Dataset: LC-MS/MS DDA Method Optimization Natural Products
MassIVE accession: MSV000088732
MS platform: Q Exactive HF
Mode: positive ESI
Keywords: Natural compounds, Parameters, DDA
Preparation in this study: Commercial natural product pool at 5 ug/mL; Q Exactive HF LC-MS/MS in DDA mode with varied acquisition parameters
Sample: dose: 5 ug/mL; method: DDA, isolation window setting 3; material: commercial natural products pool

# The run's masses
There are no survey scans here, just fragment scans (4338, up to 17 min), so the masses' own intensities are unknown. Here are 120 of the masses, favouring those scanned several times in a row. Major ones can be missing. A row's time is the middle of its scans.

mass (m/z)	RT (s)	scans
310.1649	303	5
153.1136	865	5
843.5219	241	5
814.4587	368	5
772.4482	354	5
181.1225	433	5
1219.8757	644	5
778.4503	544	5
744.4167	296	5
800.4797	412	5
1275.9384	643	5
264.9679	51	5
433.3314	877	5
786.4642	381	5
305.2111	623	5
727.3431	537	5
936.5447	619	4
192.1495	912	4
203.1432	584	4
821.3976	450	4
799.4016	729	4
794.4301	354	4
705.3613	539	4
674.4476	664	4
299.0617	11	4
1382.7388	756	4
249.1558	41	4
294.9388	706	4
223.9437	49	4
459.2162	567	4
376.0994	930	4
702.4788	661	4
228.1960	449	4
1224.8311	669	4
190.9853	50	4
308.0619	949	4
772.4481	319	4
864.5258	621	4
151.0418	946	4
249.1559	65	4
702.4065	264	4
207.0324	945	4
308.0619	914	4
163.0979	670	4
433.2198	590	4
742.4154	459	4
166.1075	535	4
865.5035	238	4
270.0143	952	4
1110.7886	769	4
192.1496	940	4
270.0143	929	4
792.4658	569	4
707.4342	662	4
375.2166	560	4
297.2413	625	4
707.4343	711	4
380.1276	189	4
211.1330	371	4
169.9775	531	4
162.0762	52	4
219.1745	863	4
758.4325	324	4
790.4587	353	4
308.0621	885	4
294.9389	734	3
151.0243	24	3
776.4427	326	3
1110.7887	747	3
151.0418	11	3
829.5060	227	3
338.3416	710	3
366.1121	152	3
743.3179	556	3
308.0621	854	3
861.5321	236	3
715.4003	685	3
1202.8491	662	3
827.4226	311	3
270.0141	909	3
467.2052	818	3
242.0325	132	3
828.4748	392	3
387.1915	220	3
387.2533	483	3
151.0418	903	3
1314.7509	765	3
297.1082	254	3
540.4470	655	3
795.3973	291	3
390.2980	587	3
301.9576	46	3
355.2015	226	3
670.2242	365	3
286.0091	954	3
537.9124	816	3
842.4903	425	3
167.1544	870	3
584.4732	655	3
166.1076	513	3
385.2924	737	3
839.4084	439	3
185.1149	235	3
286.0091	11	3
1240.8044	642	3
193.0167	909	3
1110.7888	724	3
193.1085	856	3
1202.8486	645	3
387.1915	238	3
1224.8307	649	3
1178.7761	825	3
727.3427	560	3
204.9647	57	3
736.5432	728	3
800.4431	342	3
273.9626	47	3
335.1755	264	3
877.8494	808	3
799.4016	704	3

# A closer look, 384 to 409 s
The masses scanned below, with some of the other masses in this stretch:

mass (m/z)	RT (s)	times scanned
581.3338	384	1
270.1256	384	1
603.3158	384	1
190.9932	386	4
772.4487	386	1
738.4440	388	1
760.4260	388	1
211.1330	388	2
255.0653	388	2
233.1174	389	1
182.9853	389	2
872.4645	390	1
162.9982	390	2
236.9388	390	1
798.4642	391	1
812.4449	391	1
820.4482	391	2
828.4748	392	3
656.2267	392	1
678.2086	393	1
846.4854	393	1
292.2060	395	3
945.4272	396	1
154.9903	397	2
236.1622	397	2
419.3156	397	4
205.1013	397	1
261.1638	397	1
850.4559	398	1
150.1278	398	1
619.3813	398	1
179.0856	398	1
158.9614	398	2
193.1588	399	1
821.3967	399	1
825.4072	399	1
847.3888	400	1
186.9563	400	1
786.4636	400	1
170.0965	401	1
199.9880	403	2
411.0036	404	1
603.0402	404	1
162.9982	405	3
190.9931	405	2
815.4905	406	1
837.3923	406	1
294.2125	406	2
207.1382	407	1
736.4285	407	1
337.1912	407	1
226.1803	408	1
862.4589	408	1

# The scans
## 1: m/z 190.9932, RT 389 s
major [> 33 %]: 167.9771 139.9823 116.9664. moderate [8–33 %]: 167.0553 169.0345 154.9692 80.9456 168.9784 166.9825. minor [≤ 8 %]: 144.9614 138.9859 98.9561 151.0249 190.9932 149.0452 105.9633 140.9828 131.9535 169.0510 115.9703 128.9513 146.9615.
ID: Reads as inorganic or metal-containing ion. Estimated probability 0.80.

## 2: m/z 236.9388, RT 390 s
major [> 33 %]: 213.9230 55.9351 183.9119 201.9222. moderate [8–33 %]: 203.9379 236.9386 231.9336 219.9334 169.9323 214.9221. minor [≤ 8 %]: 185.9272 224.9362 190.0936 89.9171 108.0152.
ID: Reads as inorganic or metal-containing ion. Estimated probability 0.80.

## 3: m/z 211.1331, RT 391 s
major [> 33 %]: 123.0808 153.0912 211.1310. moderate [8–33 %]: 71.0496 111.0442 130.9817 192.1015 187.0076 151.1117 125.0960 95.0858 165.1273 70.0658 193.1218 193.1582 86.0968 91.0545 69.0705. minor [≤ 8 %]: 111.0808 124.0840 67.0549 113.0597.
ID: Ranked ion formulas (unconfirmed): C12H19O3+, score 0.94. Assuming C12H19O3+: assigned product ions: 193.1218 C12H17O2+, 165.1273 C11H17O+, 153.0912 C9H13O2+, 151.1117 C10H15O+, 125.0960 C8H13O+, 123.0808 C8H11O+, 113.0597 C6H9O2+, 111.0808 C7H11O+, 111.0442 C6H7O2+, 95.0858 C7H11+, 91.0545 C7H7+, 71.0496 C4H7O+, 69.0705 C5H9+, 67.0549 C5H7+. Losses from the precursor: CH2O2 to 165.1273, C2H4O2 to 151.1117.

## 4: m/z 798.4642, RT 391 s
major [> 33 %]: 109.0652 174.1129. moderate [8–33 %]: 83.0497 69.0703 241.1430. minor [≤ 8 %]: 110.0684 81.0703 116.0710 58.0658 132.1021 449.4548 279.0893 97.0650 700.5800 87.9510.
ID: Tentatively CCC(=O)OC1CC(=O)OC(C)CC=CC=CC(O)C(C)CC(CC=O)C(OC2OC(C)C(OC3CC(C)(O)C(OC(=O)CC)C(C)O3)C(N(C)C)C2O)C1C or a related isomer (C41H67NO14, [M+H]+). Estimated probability 0.52.
Peak formulas, by exact mass: 69.0703 C5H9+; 81.0703 C6H9+; 83.0497 C5H7O+; 109.0652 C7H9O+; 116.0710 C5H10NO2+; 174.1129 C8H16NO3+; 241.1430 C13H21O4+

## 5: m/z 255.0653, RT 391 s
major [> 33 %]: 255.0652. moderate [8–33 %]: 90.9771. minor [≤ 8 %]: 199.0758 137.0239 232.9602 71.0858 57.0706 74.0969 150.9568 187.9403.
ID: Composition C15H11O4+; not identified further.

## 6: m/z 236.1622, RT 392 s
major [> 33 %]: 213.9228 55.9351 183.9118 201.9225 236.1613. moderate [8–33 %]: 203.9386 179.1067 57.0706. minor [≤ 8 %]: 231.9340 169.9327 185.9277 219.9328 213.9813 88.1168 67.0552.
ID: Reads as inorganic or metal-containing ion. Estimated probability 0.80.

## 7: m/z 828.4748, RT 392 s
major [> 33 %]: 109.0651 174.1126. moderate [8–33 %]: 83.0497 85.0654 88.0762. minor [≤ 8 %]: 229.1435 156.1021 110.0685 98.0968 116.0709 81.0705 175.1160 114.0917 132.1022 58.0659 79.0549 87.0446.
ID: Putatively josamycin (C42H69NO15, [M+H]+): COC1C(OC(C)=O)CC(=O)OC(C)CC=CC=CC(O)C(C)CC(CC=O)C1OC1OC(C)C(OC2CC(C)(O)C(OC(=O)CC(C)C)C(C)O2)C(N(C)C)C1O. Belongs to Organic oxygen compounds / Organooxygen compounds.
Peak formulas, by exact mass: 79.0549 C6H7+; 81.0705 C6H9+; 83.0497 C5H7O+; 85.0654 C5H9O+ (piece *C(=O)CC(C)C); 87.0446 C4H7O2+; 88.0762 C4H10NO+; 98.0968 C6H12N+; 109.0651 C7H9O+; 114.0917 C6H12NO+; 116.0709 C5H10NO2+; 132.1022 C6H14NO2+; 156.1021 C8H14NO2+; 174.1126 C8H16NO3+; 229.1435 C12H21O4+ (piece *C1CC(C)(O)C(OC(=O)CC(C)C)C(C)O1)

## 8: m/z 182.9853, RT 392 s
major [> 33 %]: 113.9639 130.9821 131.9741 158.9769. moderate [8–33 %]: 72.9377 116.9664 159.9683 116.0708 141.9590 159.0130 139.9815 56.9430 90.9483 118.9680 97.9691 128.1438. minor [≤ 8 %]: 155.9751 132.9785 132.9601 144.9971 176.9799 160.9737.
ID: Reads as inorganic or metal-containing ion. Estimated probability 0.65.

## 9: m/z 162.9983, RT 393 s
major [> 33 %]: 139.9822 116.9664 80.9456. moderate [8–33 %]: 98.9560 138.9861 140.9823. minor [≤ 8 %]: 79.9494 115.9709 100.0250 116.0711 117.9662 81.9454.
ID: Reads as inorganic or metal-containing ion. Estimated probability 0.80.

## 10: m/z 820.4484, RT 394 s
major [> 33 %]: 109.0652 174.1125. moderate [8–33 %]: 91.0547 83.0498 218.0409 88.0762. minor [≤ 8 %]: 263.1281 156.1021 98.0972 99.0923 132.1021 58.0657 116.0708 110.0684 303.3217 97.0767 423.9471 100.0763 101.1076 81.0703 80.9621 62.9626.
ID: Elutes with scan 4, and together they fit one molecule, C41H67NO14, as [M+H]+ there and [M+Na]+ here. Going by this scan only: Composition C43H66NO14+; not identified further. Estimated probability 0.93. Likely class: Organooxygen compounds.
Peak formulas, by exact mass: 83.0498 C5H7O+; 88.0762 C4H10NO+; 91.0547 C7H7+; 98.0972 C6H12N+; 109.0652 C7H9O+; 132.1021 C6H14NO2+; 156.1021 C8H14NO2+; 174.1125 C8H16NO3+; 263.1281 C15H19O4+

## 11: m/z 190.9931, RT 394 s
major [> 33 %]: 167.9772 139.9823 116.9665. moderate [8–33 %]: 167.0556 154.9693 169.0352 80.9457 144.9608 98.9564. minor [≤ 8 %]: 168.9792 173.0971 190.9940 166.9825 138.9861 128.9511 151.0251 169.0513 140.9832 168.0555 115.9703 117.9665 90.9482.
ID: Reads as inorganic or metal-containing ion. Estimated probability 0.80.

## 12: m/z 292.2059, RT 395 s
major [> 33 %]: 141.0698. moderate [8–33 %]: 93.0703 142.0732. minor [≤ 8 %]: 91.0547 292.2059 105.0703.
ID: [M+H]+ of Terbinafine (C21H25N); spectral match. CN(CC=CC#CC(C)(C)C)Cc1cccc2ccccc12 Isomers are not excluded. (Benzenoids > Naphthalenes).
Peak formulas, by exact mass: 91.0547 C7H7+ benzyl/tropylium; 93.0703 C7H9+; 105.0703 C8H9+; 141.0698 C11H9+ (piece *Cc1cccc2ccccc12); 292.2059 C21H26N+ (precursor)

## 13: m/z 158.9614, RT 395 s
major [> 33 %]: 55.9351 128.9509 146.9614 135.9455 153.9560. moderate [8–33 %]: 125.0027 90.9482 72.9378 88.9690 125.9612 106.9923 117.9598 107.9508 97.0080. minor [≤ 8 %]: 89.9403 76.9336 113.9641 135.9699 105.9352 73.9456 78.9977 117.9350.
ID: Reads as salt cluster ion. Estimated probability 0.80.

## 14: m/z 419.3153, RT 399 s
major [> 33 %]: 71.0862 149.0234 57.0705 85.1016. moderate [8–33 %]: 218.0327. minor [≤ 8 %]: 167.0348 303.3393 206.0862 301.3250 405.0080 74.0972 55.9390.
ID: Likely formula C26H42O4 ([M+H]+, ion C26H43O4+). Estimated probability 0.97. Likely class: Benzene and substituted derivatives.
Peak formulas, by exact mass: 57.0705 C4H9+; 71.0862 C5H11+; 85.1016 C6H13+; 149.0234 C8H5O3+; 167.0348 C8H7O4+

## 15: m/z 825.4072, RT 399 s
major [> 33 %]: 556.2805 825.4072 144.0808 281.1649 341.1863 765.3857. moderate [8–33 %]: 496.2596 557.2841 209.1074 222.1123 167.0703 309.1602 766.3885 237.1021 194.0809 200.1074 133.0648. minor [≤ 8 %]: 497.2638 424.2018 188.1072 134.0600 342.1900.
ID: C46H56N4O10, [M+H]+: CCC(=O)CC1CN(C=O)CCc2c([nH]c3ccccc23)C(C(=O)OC)(c2cc3c(cc2OC)N(C)C2C(O)(C(=O)OC)C(OC(C)=O)C4(CC)C=CCN5CCC32C54)C1 or an isomer (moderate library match). Compound class: Plumeran-type alkaloids.
Peak formulas, by exact mass: 133.0648 C9H9O+; 134.0600 C8H8NO+; 144.0808 C10H10N+; 167.0703 C9H11O3+; 188.1072 C12H14NO+; 194.0809 C10H12NO3+; 200.1074 C13H14NO+; 209.1074 C14H13N2+; 222.1123 C12H16NO3+; 237.1021 C15H13N2O+; 281.1649 C18H21N2O+; 309.1602 C19H21N2O2+; 341.1863 C20H25N2O3+; 424.2018 C27H26N3O2+; 496.2596 C31H34N3O3+; 556.2805 C33H38N3O5+; 765.3857 C44H53N4O8+ (loss of C2H4O2); 825.4072 C46H57N4O10+ (precursor)

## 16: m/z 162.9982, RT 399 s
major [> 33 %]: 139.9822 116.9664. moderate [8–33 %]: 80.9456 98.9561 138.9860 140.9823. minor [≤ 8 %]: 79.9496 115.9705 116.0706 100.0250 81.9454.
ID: Reads as inorganic or metal-containing ion. Estimated probability 0.80.

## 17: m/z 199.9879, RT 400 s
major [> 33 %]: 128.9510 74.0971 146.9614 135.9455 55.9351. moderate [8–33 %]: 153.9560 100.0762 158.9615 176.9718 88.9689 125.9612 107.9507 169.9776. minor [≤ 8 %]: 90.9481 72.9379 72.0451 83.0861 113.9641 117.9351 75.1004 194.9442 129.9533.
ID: Reads as inorganic or metal-containing ion. Estimated probability 0.80.

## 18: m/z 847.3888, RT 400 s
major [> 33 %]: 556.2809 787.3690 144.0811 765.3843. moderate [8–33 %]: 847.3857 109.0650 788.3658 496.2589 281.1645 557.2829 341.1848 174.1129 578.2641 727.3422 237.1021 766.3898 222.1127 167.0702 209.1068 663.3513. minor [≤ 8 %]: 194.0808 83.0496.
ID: Appears at about the same time as scan 15, and together they fit one molecule, C46H56N4O10, as [M+H]+ there and [M+Na]+ here. The ion is then C46H56N4NaO10+.
Peak formulas, by exact mass: 83.0496 C5H7O+; 109.0650 C7H9O+; 144.0811 C10H10N+; 167.0702 C9H11O3+; 174.1129 C8H16NO3+; 194.0808 C10H12NO3+; 209.1068 C14H13N2+; 222.1127 C12H16NO3+; 237.1021 C15H13N2O+; 281.1645 C18H21N2O+; 341.1848 C18H26N2NaO3+; 556.2809 C33H38N3O5+; 578.2641 C33H37N3NaO5+; 765.3843 C42H54N4NaO8+ (loss of C4H2O2); 787.3690 C44H52N4NaO8+ (loss of C2H4O2); 788.3658 C45H53N2NaO9+•; 847.3857 C46H56N4NaO10+ (precursor)

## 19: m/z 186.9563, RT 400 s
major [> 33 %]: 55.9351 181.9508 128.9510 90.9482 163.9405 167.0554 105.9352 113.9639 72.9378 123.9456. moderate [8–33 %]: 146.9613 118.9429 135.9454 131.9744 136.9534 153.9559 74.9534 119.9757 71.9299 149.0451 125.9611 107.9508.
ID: Reads as inorganic or metal-containing ion. Estimated probability 0.80.

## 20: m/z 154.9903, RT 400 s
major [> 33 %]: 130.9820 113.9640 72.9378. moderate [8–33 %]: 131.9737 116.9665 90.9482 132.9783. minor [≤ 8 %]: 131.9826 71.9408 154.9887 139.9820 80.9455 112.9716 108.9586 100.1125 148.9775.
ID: Reads as inorganic or metal-containing ion. Estimated probability 0.80.

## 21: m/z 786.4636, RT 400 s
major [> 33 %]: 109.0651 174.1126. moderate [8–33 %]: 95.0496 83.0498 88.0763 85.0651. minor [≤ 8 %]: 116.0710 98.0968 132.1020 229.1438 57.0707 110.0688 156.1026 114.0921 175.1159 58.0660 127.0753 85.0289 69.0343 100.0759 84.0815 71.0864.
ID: Level 3: C40H67NO14 | [M+H]+ | Turimycin H-5 or isomer | CC1(O)CC(OC2C(C)OC(OC3C(CC=O)CC(C)C(O)C=CC=CCC(C)OC(=O)CC(O)C3OC)C(O)C2N(C)C)OC(C)C1OC(=O)CC(C)C. (Organic oxygen compounds / Organooxygen compounds).
Peak formulas, by exact mass: 57.0707 C4H9+; 58.0660 C3H8N+; 83.0498 C5H7O+; 84.0815 C5H10N+; 85.0651 C5H9O+; 88.0763 C4H10NO+; 98.0968 C6H12N+; 100.0759 C5H10NO+; 109.0651 C7H9O+; 114.0921 C6H12NO+; 116.0710 C5H10NO2+; 127.0753 C7H11O2+; 132.1020 C6H14NO2+; 156.1026 C8H14NO2+; 174.1126 C8H16NO3+; 229.1438 C12H21O4+

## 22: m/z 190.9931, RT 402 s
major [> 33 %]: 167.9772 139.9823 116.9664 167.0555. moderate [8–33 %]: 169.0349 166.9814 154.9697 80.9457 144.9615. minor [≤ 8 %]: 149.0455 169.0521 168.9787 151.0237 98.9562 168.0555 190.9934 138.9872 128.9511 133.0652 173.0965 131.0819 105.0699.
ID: Reads as inorganic or metal-containing ion. Estimated probability 0.80.

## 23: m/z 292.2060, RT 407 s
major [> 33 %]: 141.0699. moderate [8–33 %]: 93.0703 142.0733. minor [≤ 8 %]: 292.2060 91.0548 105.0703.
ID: Neutral formula C21H25N ([M+H]+); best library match Terbinafine, SMILES CN(CC=CC#CC(C)(C)C)Cc1cccc2ccccc12. Compound class: Benzenoids > Naphthalenes.
Peak formulas, by exact mass: 91.0548 C7H7+ benzyl/tropylium; 93.0703 C7H9+; 105.0703 C8H9+; 141.0699 C11H9+ (piece *Cc1cccc2ccccc12); 292.2060 C21H26N+ (precursor)

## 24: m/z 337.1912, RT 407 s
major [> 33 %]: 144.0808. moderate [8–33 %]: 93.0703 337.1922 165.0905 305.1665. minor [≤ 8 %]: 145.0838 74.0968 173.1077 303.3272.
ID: Putatively Catharanthine (C21H24N2O2, [M+H]+): CCC1=CC2CN3CCc4c([nH]c5ccccc45)C(C(=O)OC)(C2)C13 A positional isomer or stereoisomer could give the same spectrum. Class: Alkaloids and derivatives > Ibogan-type alkaloids.
Peak formulas, by exact mass: 93.0703 C7H9+; 144.0808 C10H10N+; 165.0905 C10H13O2+; 173.1077 C11H13N2+; 337.1922 C21H25N2O2+ (precursor)

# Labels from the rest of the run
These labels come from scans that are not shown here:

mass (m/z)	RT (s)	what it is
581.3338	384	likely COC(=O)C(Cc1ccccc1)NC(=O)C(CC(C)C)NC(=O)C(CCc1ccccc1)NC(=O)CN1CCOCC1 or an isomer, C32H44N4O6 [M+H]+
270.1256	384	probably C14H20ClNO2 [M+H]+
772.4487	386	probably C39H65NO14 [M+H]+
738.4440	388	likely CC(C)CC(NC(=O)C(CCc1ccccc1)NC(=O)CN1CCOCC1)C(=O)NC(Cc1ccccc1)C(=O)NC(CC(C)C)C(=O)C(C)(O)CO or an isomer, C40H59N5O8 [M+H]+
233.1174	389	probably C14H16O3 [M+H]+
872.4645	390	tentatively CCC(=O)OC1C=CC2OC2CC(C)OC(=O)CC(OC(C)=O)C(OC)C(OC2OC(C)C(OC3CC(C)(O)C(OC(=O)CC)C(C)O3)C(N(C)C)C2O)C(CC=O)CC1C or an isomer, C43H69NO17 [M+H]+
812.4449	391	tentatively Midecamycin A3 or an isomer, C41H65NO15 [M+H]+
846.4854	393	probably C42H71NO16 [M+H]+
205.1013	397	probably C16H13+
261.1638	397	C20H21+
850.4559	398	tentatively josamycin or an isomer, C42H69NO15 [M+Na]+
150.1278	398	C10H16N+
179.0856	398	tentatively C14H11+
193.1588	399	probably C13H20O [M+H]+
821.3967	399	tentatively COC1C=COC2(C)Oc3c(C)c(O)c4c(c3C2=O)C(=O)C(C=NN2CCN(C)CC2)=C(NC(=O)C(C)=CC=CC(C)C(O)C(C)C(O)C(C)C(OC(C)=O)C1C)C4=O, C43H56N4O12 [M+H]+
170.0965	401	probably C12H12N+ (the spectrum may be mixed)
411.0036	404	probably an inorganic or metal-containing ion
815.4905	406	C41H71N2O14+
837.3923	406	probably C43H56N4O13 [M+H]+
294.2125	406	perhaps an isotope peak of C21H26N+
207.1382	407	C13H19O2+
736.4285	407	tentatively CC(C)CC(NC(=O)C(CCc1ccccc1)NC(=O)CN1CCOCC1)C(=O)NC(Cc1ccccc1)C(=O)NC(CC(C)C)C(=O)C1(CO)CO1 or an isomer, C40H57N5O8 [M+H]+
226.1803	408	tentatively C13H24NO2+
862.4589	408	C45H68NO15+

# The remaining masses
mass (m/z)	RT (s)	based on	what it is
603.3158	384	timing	probably [M+Na]+ of the molecule that gives 581.3338 (C32H44N4O6)
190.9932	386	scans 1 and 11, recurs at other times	probably an inorganic or metal-containing ion (perhaps background, or a peak's tail)
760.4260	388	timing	probably [M+Na]+ of the molecule that gives 738.4440 (C40H59N5O8)
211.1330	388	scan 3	unknown
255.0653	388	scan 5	probably C15H11O4+
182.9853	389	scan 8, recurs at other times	probably an inorganic or metal-containing ion (perhaps background, or a peak's tail)
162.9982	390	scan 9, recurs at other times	probably an inorganic or metal-containing ion (perhaps background, or a peak's tail)
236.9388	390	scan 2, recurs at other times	probably an inorganic or metal-containing ion (perhaps background, or a peak's tail)
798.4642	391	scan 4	tentatively CCC(=O)OC1CC(=O)OC(C)CC=CC=CC(O)C(C)CC(CC=O)C(OC2OC(C)C(OC3CC(C)(O)C(OC(=O)CC)C(C)O3)C(N(C)C)C2O)C1C or an isomer, C41H67NO14 [M+H]+
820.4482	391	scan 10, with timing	C43H66NO14+, though it may just be [M+Na]+ of the molecule that gives 798.4642 (C41H67NO14)
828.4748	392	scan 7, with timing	putatively josamycin, C42H69NO15 [M+H]+, though it may just be [M+H-H2O]+ of the molecule that gives 846.4854 (C42H71NO16)
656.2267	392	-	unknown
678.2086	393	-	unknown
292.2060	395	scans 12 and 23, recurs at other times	putatively Terbinafine, C21H25N [M+H]+ (perhaps background, or a peak's tail)
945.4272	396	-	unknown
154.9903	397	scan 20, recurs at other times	probably an inorganic or metal-containing ion (perhaps background, or a peak's tail)
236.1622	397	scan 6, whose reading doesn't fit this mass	unknown
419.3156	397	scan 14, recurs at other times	probably C26H42O4 [M+H]+ (perhaps background, or a peak's tail)
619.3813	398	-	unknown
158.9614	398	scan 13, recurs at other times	probably a salt cluster ion (perhaps background, or a peak's tail)
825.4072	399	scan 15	tentatively CCC(=O)CC1CN(C=O)CCc2c([nH]c3ccccc23)C(C(=O)OC)(c2cc3c(cc2OC)N(C)C2C(O)(C(=O)OC)C(OC(C)=O)C4(CC)C=CCN5CCC32C54)C1 or an isomer, C46H56N4O10 [M+H]+
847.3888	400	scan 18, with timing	probably [M+Na]+ of the molecule that gives 825.4072 (C46H56N4O10)
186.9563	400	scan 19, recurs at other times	probably an inorganic or metal-containing ion (perhaps background, or a peak's tail)
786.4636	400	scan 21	tentatively Turimycin H-5 or an isomer, C40H67NO14 [M+H]+
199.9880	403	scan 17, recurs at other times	probably an inorganic or metal-containing ion (perhaps background, or a peak's tail)
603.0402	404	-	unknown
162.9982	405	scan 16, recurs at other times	probably an inorganic or metal-containing ion (perhaps background, or a peak's tail)
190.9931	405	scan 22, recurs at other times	probably an inorganic or metal-containing ion (perhaps background, or a peak's tail)
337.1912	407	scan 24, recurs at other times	putatively Catharanthine, C21H24N2O2 [M+H]+ (perhaps background, or a peak's tail)

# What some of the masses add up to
- At 384 s, 2 masses probably come from one molecule, likely COC(=O)C(Cc1ccccc1)NC(=O)C(CC(C)C)NC(=O)C(CCc1ccccc1)NC(=O)CN1CCOCC1 or an isomer (C32H44N4O6): 581.3338 [M+H]+ and 603.3158 [M+Na]+.
- At 388 s, 2 masses probably come from one molecule, likely CC(C)CC(NC(=O)C(CCc1ccccc1)NC(=O)CN1CCOCC1)C(=O)NC(Cc1ccccc1)C(=O)NC(CC(C)C)C(=O)C(C)(O)CO or an isomer (C40H59N5O8): 738.4440 [M+H]+ and 760.4260 [M+Na]+.
- At 399 s, 2 masses probably come from one molecule, tentatively CCC(=O)CC1CN(C=O)CCc2c([nH]c3ccccc23)C(C(=O)OC)(c2cc3c(cc2OC)N(C)C2C(O)(C(=O)OC)C(OC(C)=O)C4(CC)C=CCN5CCC32C54)C1 or an isomer (C46H56N4O10): 825.4072 [M+H]+ and 847.3888 [M+Na]+.